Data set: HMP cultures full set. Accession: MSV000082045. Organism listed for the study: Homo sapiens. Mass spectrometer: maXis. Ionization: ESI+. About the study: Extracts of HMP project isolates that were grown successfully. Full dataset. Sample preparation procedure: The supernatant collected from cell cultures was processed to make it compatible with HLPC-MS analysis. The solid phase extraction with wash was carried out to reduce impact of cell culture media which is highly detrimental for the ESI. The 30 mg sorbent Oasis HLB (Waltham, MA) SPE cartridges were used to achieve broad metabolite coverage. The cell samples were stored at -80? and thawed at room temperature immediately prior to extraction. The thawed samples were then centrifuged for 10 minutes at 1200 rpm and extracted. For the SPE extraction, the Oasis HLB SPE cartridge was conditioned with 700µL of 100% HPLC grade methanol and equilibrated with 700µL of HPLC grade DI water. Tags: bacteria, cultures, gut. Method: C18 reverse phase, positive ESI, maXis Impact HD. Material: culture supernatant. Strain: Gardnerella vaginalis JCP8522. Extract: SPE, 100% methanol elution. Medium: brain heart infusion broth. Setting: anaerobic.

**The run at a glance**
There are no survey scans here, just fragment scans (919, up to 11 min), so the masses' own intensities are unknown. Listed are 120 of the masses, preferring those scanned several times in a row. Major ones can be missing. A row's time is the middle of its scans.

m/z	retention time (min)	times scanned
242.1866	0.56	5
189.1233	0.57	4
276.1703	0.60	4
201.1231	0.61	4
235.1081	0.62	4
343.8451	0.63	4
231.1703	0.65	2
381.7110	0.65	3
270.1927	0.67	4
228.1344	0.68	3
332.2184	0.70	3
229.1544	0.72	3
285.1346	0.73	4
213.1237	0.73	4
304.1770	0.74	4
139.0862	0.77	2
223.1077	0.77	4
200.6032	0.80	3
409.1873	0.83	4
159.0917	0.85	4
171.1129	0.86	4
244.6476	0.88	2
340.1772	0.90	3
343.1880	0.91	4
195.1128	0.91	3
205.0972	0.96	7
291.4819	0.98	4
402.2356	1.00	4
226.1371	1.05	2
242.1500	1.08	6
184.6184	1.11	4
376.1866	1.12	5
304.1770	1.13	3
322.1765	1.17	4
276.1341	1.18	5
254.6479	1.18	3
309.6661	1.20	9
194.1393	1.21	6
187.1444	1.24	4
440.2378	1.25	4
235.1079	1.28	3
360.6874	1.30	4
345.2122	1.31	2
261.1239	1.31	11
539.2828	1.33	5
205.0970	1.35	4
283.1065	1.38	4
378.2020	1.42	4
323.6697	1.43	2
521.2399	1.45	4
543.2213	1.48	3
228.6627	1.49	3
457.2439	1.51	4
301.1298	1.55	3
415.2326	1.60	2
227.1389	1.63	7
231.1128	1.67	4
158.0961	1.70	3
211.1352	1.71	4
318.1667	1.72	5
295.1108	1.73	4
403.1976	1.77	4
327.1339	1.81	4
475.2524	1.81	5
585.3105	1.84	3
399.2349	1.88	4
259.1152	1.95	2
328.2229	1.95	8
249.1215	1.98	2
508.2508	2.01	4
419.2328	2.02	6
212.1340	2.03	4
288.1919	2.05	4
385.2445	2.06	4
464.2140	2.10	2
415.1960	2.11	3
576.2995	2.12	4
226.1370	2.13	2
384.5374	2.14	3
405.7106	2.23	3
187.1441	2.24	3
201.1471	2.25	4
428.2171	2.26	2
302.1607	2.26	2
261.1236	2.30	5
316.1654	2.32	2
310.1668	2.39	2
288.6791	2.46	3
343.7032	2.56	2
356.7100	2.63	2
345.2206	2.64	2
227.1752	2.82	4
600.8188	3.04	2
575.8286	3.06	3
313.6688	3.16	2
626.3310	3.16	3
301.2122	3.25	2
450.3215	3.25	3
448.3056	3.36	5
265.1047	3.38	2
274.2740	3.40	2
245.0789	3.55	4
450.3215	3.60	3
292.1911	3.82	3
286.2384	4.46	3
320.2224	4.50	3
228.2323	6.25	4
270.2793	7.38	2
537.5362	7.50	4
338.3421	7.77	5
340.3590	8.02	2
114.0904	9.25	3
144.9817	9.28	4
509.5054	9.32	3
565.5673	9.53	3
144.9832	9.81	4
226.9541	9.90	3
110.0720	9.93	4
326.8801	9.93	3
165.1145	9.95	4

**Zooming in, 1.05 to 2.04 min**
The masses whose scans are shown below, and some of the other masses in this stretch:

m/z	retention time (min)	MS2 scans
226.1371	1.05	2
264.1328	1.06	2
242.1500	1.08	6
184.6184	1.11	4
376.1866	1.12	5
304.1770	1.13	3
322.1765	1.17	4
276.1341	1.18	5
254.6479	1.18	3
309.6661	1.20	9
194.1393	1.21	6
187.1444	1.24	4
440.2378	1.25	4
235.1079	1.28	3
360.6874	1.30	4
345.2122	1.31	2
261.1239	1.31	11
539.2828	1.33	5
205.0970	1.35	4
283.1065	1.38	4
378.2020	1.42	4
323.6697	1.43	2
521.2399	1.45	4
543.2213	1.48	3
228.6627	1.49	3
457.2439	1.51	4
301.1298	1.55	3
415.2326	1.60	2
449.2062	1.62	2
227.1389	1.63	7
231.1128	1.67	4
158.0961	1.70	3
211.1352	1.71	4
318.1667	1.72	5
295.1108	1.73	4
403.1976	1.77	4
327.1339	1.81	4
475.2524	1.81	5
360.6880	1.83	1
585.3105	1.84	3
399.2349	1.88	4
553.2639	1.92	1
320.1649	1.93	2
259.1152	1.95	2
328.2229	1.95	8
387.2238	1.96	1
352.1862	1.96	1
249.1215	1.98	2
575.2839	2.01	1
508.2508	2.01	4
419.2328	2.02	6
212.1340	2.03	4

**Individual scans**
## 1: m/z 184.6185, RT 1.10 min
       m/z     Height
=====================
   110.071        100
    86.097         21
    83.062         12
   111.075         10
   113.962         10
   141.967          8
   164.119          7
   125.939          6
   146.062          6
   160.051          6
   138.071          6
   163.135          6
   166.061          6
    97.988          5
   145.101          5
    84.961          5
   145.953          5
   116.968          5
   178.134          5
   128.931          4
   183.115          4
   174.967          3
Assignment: No annotation.

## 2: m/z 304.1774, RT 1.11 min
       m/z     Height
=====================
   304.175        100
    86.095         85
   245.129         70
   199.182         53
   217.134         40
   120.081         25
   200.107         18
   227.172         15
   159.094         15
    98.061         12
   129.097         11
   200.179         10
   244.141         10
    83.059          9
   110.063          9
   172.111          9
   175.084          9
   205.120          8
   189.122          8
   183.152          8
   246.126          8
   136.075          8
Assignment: Likely formula C15H21N5O2 ([M+H]+, ion C15H22N5O2+). Estimated probability 0.74.
Peak formulas, by exact mass: m/z 83.059 C4H7N2+; m/z 86.095 C5H12N+; m/z 98.061 C5H8NO+; m/z 136.075 C8H10NO+ loss of C7H12N4O; m/z 172.111 C12H14N+ loss of C3H8N4O2; m/z 175.084 C8H9N5+•; m/z 200.107 C13H14NO+ loss of C2H8N4O; m/z 245.129 C14H17N2O2+ loss of CH5N3; m/z 304.175 precursor
Ranked candidates for C15H21N5O2 [M+H]+: N=C(N)NCCCC1NC(=O)C(Cc2ccccc2)NC1=O 41%; other 59%

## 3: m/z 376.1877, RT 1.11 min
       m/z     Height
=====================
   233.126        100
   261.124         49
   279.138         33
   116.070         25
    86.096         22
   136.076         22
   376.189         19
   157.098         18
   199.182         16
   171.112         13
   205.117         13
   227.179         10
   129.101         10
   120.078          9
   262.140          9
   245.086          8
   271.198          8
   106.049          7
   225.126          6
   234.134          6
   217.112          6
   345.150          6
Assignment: Tentatively Pro-Tyr-Pro, O=C(NC(Cc1ccc(O)cc1)C(=O)N1CCCC1C(=O)O)C1CCCN1 or a related isomer (C19H25N3O5, [M+H]+). A better scan would help confirm this. Estimated probability 0.50.
Peak formulas, by exact mass: m/z 86.096 C5H12N+; m/z 106.049 C3H8NO3+; m/z 116.070 C5H10NO2+; m/z 129.101 C6H13N2O+; m/z 136.076 C8H10NO+; m/z 171.112 C8H15N2O2+; m/z 205.117 C8H17N2O4+ loss of C11H9NO; m/z 225.126 C16H17O+ loss of C3H9N3O4; m/z 227.179 C17H23+ loss of C2H3N3O5; m/z 233.126 C13H17N2O2+ loss of C6H9NO3; m/z 234.134 C10H20NO5+ loss of C9H6N2; m/z 261.124 C17H15N3+•
Ranked candidates for C19H25N3O5 [M+H]+: Pro-Tyr-Pro, O=C(NC(Cc1ccc(O)cc1)C(=O)N1CCCC1C(=O)O)C1CCCN1 39%; Tyr-Pro-Pro, NC(Cc1ccc(O)cc1)C(=O)N1CCCC1C(=O)N1CCCC1C(=O)O 3%; other 58%

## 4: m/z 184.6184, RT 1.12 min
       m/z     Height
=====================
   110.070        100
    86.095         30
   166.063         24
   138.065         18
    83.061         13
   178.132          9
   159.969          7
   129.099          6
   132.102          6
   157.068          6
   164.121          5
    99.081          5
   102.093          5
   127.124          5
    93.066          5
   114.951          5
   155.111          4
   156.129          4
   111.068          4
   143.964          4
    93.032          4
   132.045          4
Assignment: Unassigned.

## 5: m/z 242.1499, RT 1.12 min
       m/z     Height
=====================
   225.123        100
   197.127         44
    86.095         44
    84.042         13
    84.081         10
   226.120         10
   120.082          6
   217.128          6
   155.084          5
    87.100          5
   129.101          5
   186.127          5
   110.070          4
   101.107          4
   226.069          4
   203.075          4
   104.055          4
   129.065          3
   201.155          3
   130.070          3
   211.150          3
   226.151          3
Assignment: Tentatively CC(C)CC1NC(=O)C(CCC(N)=O)NC1=O or a related isomer (C11H19N3O3, [M+H]+). Estimated probability 0.59. Likely class: Carboxylic acids and derivatives.
Peak formulas, by exact mass: m/z 84.081 C5H10N+ loss of C6H10N2O3; m/z 86.095 C5H12N+ loss of C6H8N2O3; m/z 101.107 C5H13N2+ loss of C6H7NO3; m/z 110.070 C5H8N3+ loss of C6H12O3; m/z 129.101 C6H13N2O+ loss of C5H7NO2; m/z 197.127 C10H17N2O2+ loss of CH3NO; m/z 225.123 C11H17N2O3+ loss of NH3

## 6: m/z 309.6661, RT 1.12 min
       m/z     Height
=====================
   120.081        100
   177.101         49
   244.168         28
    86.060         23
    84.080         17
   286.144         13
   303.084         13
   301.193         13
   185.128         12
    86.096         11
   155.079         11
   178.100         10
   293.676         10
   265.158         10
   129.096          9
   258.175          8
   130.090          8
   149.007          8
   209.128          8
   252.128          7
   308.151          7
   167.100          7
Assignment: Small ions: 86.096 C5H12N+, 86.060 C4H8NO+, 84.080 C5H10N+.

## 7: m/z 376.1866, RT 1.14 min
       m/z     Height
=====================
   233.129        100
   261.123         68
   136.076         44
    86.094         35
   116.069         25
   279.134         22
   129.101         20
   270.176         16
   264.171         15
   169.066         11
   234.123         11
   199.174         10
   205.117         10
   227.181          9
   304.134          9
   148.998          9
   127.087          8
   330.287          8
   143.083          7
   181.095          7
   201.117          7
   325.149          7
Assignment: Likely formula C19H25N3O5 ([M+H]+, ion C19H26N3O5+). Estimated probability 0.80.
Peak formulas, by exact mass: m/z 116.069 C5H10NO2+; m/z 127.087 C6H11N2O+; m/z 129.101 C6H13N2O+; m/z 181.095 C9H13N2O2+ loss of C10H13NO3; m/z 205.117 C8H17N2O4+ loss of C11H9NO; m/z 233.129 C13H17N2O2+ loss of C6H9NO3; m/z 234.123 C12H16N3O2+ loss of C7H10O3; m/z 261.123 C14H17N2O3+ loss of C5H9NO2; m/z 279.134 C14H19N2O4+ loss of C5H7NO
Ranked candidates for C19H25N3O5 [M+H]+: Pro-Tyr-Pro, O=C(NC(Cc1ccc(O)cc1)C(=O)N1CCCC1C(=O)O)C1CCCN1 20%; O=C(NC(Cc1ccccc1O)C(=O)N1CCCC1C(=O)O)C1CCCN1 (in silico) 5%; O=C(NC(Cc1cccc(O)c1)C(=O)N1CCCC1C(=O)O)C1CCCN1 (in silico) 3%; other 72%

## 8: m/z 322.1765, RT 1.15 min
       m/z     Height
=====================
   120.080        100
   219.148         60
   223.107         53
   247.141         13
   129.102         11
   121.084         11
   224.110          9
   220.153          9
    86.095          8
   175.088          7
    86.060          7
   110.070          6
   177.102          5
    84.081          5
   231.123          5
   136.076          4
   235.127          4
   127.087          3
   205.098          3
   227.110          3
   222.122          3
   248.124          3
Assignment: [M+H]+ of C16H23N3O4; probably Val-Phe-Gly, CC(C)C(N)C(=O)NC(Cc1ccccc1)C(=O)NCC(=O)O or a near isomer. Estimated probability 0.76. Likely class: Polypeptides.
Peak formulas, by exact mass: m/z 84.081 C5H10N+; m/z 86.060 C4H8NO+; m/z 86.095 C5H12N+; m/z 110.070 C5H8N3+; m/z 129.102 C6H13N2O+ loss of C10H11NO3; m/z 177.102 C10H13N2O+ loss of C6H11NO3; m/z 219.148 C13H19N2O+ loss of C3H5NO3; m/z 223.107 C11H15N2O3+ loss of C5H9NO; m/z 247.141 C14H19N2O2+ loss of C2H5NO2

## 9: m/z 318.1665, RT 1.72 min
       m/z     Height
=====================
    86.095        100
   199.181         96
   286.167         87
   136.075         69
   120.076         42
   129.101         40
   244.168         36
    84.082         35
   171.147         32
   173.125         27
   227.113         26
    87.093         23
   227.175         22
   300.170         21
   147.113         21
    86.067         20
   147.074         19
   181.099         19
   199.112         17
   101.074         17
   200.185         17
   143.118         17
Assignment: Best ion formula, uncertain: C13H24N3O6+. A better scan would help confirm this.

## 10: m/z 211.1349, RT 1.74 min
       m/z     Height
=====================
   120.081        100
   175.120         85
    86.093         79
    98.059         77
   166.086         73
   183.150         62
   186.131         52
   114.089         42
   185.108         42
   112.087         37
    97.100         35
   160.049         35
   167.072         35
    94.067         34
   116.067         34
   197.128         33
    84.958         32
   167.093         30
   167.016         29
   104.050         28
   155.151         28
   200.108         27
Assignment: No confident match or formula.

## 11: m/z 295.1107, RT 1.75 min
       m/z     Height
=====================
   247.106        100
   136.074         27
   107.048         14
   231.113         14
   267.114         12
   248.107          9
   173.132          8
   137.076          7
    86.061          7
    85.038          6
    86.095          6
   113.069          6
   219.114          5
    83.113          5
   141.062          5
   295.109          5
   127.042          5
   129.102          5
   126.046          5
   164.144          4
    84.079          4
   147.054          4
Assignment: Best ion formula, uncertain: C14H19N2O3S+. Estimated probability 0.58.
Peak formulas, by exact mass: m/z 84.079 C5H10N+; m/z 85.038 C3H5N2O+; m/z 86.061 C4H8NO+; m/z 86.095 C5H12N+; m/z 107.048 C7H7O+ loss of C7H12N2O2S; m/z 113.069 C5H9N2O+ loss of C9H10O2S; m/z 129.102 C6H13N2O+ loss of C8H6O2S; m/z 136.074 C8H10NO+ loss of C6H9NO2S; m/z 173.132 C13H17+ loss of CH2N2O3S; m/z 231.113 C13H15N2O2+ loss of CH4OS; m/z 247.106 C13H15N2O3+ loss of CH4S; m/z 267.114 C13H19N2O2S+ loss of CO; m/z 295.109 precursor
Ranked candidates for C14H18N2O3S [M+H]+: CSCCC1NC(=O)C(Cc2ccc(O)cc2)NC1=O 14%; other 86%

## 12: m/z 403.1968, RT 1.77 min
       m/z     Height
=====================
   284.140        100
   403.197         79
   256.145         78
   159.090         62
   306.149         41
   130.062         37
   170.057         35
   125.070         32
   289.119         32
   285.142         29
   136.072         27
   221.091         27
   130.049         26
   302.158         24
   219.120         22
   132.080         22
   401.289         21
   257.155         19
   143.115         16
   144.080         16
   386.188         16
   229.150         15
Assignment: Best ion formula, uncertain: C20H27N4O5+. Estimated probability 0.60.
Peak formulas, by exact mass: m/z 125.070 C6H9N2O+; m/z 130.049 C5H8NO3+; m/z 132.080 C9H10N+; m/z 144.080 C10H10N+; m/z 159.090 C10H11N2+; m/z 221.091 C11H13N2O3+ loss of C9H14N2O2; m/z 302.158 C12H22N4O5+•; m/z 403.197 precursor
Ranked candidates for C20H26N4O5 [M+H]+: CC(O)C(NC(=O)C1CCCN1C(=O)C(N)Cc1c[nH]c2ccccc12)C(=O)O 20%; CC(O)C(NC(=O)C(Cc1c[nH]c2ccccc12)NC(=O)C1CCCN1)C(=O)O 19%; other 61%

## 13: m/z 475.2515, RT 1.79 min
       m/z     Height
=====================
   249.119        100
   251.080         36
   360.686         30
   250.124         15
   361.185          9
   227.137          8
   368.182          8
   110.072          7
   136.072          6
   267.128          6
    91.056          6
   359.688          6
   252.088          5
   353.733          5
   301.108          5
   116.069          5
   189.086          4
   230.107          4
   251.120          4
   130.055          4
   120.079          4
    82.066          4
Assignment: The ion is C22H36N4NaO6+. A better scan would help confirm this. Estimated probability 0.92.
Peak formulas, by exact mass: m/z 82.066 C5H8N+; m/z 267.128 C8H19N4O6+

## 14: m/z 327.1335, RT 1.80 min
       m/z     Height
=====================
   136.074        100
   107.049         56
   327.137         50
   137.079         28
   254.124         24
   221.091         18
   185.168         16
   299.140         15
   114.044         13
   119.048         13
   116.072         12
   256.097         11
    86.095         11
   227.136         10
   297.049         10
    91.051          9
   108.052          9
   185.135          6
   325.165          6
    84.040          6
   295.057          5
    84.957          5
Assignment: Likely formula C18H18N2O4 ([M+H]+, ion C18H19N2O4+). Estimated probability 0.89. Likely class: Carboxylic acids and derivatives.
Peak formulas, by exact mass: m/z 107.049 C7H7O+; m/z 119.048 C8H7O+; m/z 136.074 C8H10NO+ loss of C10H9NO3; m/z 221.091 C11H13N2O3+ loss of C7H6O; m/z 256.097 C15H14NO3+ loss of C3H5NO
Ranked candidates for C18H18N2O4 [M+H]+: O=C1NC(Cc2ccc(O)cc2)C(=O)NC1Cc1ccc(O)cc1 49%; other 51%

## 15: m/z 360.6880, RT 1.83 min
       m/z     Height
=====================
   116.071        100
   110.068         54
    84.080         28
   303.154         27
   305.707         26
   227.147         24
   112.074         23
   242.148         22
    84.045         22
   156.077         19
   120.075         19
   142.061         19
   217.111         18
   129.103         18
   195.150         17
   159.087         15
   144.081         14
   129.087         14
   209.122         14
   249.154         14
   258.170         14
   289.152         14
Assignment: Small ions: 144.081 C10H10N+, 116.071 C5H10NO2+, 84.080 C5H10N+, 84.045 C4H6NO+.

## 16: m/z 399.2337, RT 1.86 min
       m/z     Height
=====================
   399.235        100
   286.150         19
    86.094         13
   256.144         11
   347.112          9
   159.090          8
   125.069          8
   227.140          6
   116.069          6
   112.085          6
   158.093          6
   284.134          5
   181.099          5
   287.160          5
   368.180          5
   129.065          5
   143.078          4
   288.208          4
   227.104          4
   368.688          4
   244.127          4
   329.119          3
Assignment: Likely formula C17H30N6O5 ([M+H]+, ion C17H31N6O5+). A better scan would help confirm this. Estimated probability 0.70.
Peak formulas, by exact mass: m/z 129.065 C5H9N2O2+; m/z 159.090 C10H11N2+; m/z 227.140 C14H17N3+•; m/z 244.127 C10H18N3O4+ loss of C7H13N3O; m/z 256.144 C15H18N3O+; m/z 284.134 C11H18N5O4+ loss of C6H13NO; m/z 286.150 C11H20N5O4+ loss of C6H11NO; m/z 399.235 precursor

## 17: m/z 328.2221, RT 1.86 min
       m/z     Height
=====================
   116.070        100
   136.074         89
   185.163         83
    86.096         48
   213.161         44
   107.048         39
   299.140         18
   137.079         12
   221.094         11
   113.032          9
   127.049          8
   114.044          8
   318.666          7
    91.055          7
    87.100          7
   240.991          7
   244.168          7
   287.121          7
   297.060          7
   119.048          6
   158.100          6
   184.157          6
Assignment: Likely formula C16H29N3O4 ([M+H]+, ion C16H30N3O4+). Estimated probability 0.96. Likely class: Carboxylic acids and derivatives.
Peak formulas, by exact mass: m/z 86.096 C5H12N+; m/z 91.055 C7H7+; m/z 107.048 C7H7O+; m/z 116.070 C5H10NO2+; m/z 119.048 C8H7O+; m/z 127.049 C5H7N2O2+; m/z 136.074 C8H10NO+ loss of C8H20N2O3; m/z 185.163 C10H21N2O+ loss of C6H9NO3
Ranked candidates for C16H29N3O4 [M+H]+: Val-Leu-Pro, CC(C)CC(NC(=O)C(N)C(C)C)C(=O)N1CCCC1C(=O)O 17%; Val-Ile-Pro, CCC(C)C(NC(=O)C(N)C(C)C)C(=O)N1CCCC1C(=O)O 11%; Ile-Val-Pro, CCC(C)C(N)C(=O)NC(C(=O)N1CCCC1C(=O)O)C(C)C 9%; Leu-Val-Pro, CC(C)CC(N)C(=O)NC(C(=O)N1CCCC1C(=O)O)C(C)C 7%; other 56%

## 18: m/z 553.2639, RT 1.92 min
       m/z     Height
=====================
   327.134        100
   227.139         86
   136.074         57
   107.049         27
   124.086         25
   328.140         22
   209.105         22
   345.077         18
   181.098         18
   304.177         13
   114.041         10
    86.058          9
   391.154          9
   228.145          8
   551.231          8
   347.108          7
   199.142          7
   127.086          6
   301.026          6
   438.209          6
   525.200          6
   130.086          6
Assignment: Likely formula C29H36N4O7 ([M+H]+, ion C29H37N4O7+). Estimated probability 0.79.
Peak formulas, by exact mass: m/z 107.049 C7H7O+; m/z 124.086 C6H10N3+; m/z 127.086 C6H11N2O+; m/z 130.086 C6H12NO2+; m/z 136.074 C8H10NO+; m/z 199.142 C10H19N2O2+; m/z 209.105 C11H15NO3+•; m/z 227.139 C11H19N2O3+; m/z 304.177 C17H24N2O3+•; m/z 347.108 C18H19O7+; m/z 391.154 C24H23O5+ loss of C5H14N4O2

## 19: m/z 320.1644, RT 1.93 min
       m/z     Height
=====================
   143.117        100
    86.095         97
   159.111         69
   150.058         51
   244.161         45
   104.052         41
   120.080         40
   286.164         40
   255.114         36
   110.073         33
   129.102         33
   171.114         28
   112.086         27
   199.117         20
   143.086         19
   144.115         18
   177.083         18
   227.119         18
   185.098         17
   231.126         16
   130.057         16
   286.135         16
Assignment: Likely formula C13H25N3O4S ([M+H]+, ion C13H26N3O4S+). A better scan would help confirm this. Estimated probability 0.88.
Peak formulas, by exact mass: m/z 86.095 C5H12N+; m/z 104.052 C4H10NS+; m/z 112.086 C5H10N3+; m/z 129.102 C6H13N2O+ loss of C7H13NO3S; m/z 143.117 C7H15N2O+ loss of C6H11NO3S; m/z 150.058 C5H12NO2S+ loss of C8H14N2O2; m/z 159.111 C7H15N2O2+ loss of C6H11NO2S; m/z 185.098 C10H17OS+ loss of C3H9N3O3; m/z 227.119 C11H19N2OS+ loss of C2H7NO3; m/z 255.114 C12H19N2O2S+; m/z 286.135 C13H22N2O3S+•

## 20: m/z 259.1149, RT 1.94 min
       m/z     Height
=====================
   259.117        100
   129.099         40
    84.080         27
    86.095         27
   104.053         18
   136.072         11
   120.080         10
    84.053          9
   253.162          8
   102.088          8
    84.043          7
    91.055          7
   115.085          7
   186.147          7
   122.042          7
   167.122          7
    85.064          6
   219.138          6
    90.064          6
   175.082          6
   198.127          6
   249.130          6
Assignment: Small ions: 115.085 C5H11N2O+, 91.055 C7H7+, 86.095 C5H12N+, 84.080 C5H10N+.

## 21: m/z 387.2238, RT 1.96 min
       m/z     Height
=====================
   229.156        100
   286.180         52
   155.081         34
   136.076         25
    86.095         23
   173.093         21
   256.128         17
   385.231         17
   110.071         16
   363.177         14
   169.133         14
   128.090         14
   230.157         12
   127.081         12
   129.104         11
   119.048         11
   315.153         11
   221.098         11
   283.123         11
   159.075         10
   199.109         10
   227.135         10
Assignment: Likely formula C17H30N4O6 ([M+H]+, ion C17H31N4O6+). Estimated probability 0.72.
Peak formulas, by exact mass: m/z 86.095 C5H12N+; m/z 110.071 C5H8N3+; m/z 119.048 C8H7O+; m/z 136.076 C8H10NO+; m/z 155.081 C7H11N2O2+; m/z 159.075 C6H11N2O3+; m/z 169.133 C9H17N2O+; m/z 173.093 C10H11N3+•; m/z 199.109 C12H13N3+•; m/z 227.135 C6H19N4O5+ loss of C11H12O; m/z 229.156 C14H19N3+•; m/z 256.128 C11H18N3O4+ loss of C6H13NO2; m/z 315.153 C14H23N2O6+ loss of C3H8N2

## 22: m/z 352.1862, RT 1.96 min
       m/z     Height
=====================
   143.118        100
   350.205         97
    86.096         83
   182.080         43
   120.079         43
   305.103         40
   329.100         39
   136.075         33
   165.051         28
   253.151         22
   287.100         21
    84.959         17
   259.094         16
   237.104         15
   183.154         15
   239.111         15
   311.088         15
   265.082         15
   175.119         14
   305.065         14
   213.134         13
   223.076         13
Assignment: Best ion formula, uncertain: C17H26N3O5+.

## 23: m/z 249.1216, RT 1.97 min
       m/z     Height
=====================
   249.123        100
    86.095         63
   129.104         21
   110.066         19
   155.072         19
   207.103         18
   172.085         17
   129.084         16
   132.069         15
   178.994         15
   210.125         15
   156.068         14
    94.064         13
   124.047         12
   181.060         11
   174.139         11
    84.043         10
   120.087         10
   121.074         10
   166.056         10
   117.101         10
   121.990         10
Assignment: Neutral losses: C5H8 to 181.060. Small ions: 117.101 C5H13N2O+, 94.064 C6H8N+, 86.095 C5H12N+.

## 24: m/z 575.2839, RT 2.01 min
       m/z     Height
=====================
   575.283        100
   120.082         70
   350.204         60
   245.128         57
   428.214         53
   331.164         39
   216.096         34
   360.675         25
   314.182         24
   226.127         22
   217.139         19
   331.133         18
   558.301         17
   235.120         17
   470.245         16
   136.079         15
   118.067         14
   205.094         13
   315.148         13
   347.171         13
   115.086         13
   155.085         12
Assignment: The ion is C27H39N6O8+. Estimated probability 0.95. Likely class: Polypeptides. A better scan would help confirm this.
Peak formulas, by exact mass: m/z 115.086 C5H11N2O+; m/z 155.085 C12H11+; m/z 216.096 C8H14N3O4+; m/z 217.139 C7H17N6O2+; m/z 226.127 C8H20NO6+; m/z 235.120 C16H15N2+; m/z 245.128 C14H17N2O2+; m/z 331.133 C11H19N6O6+; m/z 331.164 C18H23N2O4+; m/z 470.245 C22H36N3O8+ loss of C5H3N3; m/z 575.283 precursor

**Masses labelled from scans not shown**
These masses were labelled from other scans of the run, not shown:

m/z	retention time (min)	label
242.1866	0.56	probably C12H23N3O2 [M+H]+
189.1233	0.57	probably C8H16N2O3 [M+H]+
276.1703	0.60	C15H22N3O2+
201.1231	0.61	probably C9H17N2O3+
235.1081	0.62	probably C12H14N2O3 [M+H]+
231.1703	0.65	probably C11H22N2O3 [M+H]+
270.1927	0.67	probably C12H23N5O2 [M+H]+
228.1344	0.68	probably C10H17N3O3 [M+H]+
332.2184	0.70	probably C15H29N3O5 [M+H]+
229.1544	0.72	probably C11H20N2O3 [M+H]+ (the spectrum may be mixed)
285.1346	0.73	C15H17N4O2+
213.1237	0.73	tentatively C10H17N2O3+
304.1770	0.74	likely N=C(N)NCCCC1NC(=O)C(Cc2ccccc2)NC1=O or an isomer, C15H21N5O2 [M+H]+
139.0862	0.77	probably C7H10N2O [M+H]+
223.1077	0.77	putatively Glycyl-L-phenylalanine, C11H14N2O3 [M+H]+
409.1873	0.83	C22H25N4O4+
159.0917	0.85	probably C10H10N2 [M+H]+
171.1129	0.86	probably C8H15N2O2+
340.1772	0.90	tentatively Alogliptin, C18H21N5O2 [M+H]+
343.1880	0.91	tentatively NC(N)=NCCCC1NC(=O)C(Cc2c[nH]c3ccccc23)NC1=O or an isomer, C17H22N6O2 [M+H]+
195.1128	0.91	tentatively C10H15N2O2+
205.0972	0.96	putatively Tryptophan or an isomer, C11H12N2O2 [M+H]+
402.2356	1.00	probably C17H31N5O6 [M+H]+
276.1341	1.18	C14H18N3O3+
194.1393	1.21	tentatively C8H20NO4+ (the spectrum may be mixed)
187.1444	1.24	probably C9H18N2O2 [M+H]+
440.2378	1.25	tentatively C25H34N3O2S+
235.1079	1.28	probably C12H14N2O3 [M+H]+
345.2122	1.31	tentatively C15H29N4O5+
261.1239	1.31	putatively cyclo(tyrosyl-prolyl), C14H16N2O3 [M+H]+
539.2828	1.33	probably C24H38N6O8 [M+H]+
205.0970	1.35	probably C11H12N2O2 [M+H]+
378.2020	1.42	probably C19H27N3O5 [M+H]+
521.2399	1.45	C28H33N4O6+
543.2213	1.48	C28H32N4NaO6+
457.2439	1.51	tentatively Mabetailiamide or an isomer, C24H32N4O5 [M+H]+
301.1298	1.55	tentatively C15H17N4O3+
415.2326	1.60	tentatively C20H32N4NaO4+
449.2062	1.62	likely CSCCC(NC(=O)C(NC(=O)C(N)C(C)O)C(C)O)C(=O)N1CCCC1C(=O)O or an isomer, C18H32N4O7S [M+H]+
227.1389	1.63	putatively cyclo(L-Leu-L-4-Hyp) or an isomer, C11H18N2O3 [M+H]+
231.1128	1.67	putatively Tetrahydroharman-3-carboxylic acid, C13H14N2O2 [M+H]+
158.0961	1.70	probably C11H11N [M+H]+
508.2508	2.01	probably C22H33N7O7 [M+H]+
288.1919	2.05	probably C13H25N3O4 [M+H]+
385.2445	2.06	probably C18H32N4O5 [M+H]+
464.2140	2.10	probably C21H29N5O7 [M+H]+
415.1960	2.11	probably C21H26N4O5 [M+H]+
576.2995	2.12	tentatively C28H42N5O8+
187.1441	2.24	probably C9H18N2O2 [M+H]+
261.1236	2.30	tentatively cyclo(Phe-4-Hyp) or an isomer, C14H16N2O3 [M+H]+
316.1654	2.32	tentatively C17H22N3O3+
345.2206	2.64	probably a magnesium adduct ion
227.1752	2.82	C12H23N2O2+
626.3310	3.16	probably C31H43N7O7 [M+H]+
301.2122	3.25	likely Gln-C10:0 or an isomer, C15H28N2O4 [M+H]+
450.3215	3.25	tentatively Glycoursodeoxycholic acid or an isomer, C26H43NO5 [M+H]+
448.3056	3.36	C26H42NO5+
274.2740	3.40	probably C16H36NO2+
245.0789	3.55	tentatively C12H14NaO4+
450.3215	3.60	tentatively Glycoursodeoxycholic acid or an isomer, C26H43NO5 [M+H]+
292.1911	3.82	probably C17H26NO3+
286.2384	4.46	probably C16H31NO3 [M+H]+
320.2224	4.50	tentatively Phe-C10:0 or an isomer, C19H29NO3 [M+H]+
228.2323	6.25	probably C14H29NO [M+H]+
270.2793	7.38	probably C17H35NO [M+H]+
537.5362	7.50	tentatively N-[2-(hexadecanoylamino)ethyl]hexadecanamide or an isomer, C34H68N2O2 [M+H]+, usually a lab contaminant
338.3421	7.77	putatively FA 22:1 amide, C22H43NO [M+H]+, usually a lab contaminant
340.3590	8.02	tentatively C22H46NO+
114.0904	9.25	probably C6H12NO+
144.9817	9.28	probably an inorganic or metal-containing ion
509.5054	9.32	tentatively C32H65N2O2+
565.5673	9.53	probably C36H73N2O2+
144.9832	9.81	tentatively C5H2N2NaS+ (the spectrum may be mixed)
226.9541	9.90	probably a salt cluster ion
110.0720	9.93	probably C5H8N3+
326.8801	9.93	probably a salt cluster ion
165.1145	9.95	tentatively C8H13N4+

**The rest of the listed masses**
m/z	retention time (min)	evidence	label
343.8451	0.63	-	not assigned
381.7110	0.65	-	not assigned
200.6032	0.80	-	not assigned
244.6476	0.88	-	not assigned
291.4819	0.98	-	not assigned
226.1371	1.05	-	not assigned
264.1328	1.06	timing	probably [M+Na]+ of the molecule that gives 242.1500 (tentatively CC(C)CC1NC(=O)C(CCC(N)=O)NC1=O or an isomer)
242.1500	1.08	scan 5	tentatively CC(C)CC1NC(=O)C(CCC(N)=O)NC1=O or an isomer, C11H19N3O3 [M+H]+
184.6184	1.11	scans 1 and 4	not assigned
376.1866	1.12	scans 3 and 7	tentatively Pro-Tyr-Pro or an isomer, C19H25N3O5 [M+H]+
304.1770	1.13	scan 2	probably C15H21N5O2 [M+H]+
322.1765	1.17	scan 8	likely Val-Phe-Gly or an isomer, C16H23N3O4 [M+H]+
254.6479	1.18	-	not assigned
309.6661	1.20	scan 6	not assigned
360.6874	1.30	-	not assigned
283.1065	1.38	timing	probably [M+Na]+ of the molecule that gives 261.1239 (putatively cyclo(tyrosyl-prolyl))
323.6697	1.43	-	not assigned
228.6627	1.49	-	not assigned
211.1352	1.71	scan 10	not assigned
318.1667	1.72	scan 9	tentatively C13H24N3O6+
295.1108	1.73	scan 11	tentatively C14H19N2O3S+
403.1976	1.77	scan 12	tentatively C20H27N4O5+
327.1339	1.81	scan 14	probably C18H18N2O4 [M+H]+
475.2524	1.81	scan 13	probably C22H36N4NaO6+
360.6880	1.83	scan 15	not assigned
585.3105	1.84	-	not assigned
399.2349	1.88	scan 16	probably C17H30N6O5 [M+H]+
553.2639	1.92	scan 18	probably C29H36N4O7 [M+H]+
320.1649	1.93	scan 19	probably C13H25N3O4S [M+H]+
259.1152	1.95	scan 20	not assigned
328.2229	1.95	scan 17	probably C16H29N3O4 [M+H]+
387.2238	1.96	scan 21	probably C17H30N4O6 [M+H]+
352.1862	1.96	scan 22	tentatively C17H26N3O5+
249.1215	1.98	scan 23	not assigned
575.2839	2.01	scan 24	probably C27H39N6O8+
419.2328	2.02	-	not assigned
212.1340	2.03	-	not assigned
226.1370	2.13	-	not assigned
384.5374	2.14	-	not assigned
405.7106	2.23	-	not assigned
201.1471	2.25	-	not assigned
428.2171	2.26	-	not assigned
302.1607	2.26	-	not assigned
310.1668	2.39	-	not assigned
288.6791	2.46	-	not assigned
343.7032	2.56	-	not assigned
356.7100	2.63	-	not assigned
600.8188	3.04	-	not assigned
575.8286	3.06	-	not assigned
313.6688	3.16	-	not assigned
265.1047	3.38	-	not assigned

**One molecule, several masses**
- At 1.08 min, 2 masses probably come from one molecule, tentatively CC(C)CC1NC(=O)C(CCC(N)=O)NC1=O or an isomer (C11H19N3O3): 242.1500 [M+H]+ and 264.1328 [M+Na]+.
- At 1.31 min, 2 masses probably come from one molecule, putatively cyclo(tyrosyl-prolyl) (C14H16N2O3): 261.1239 [M+H]+ and 283.1065 [M+Na]+.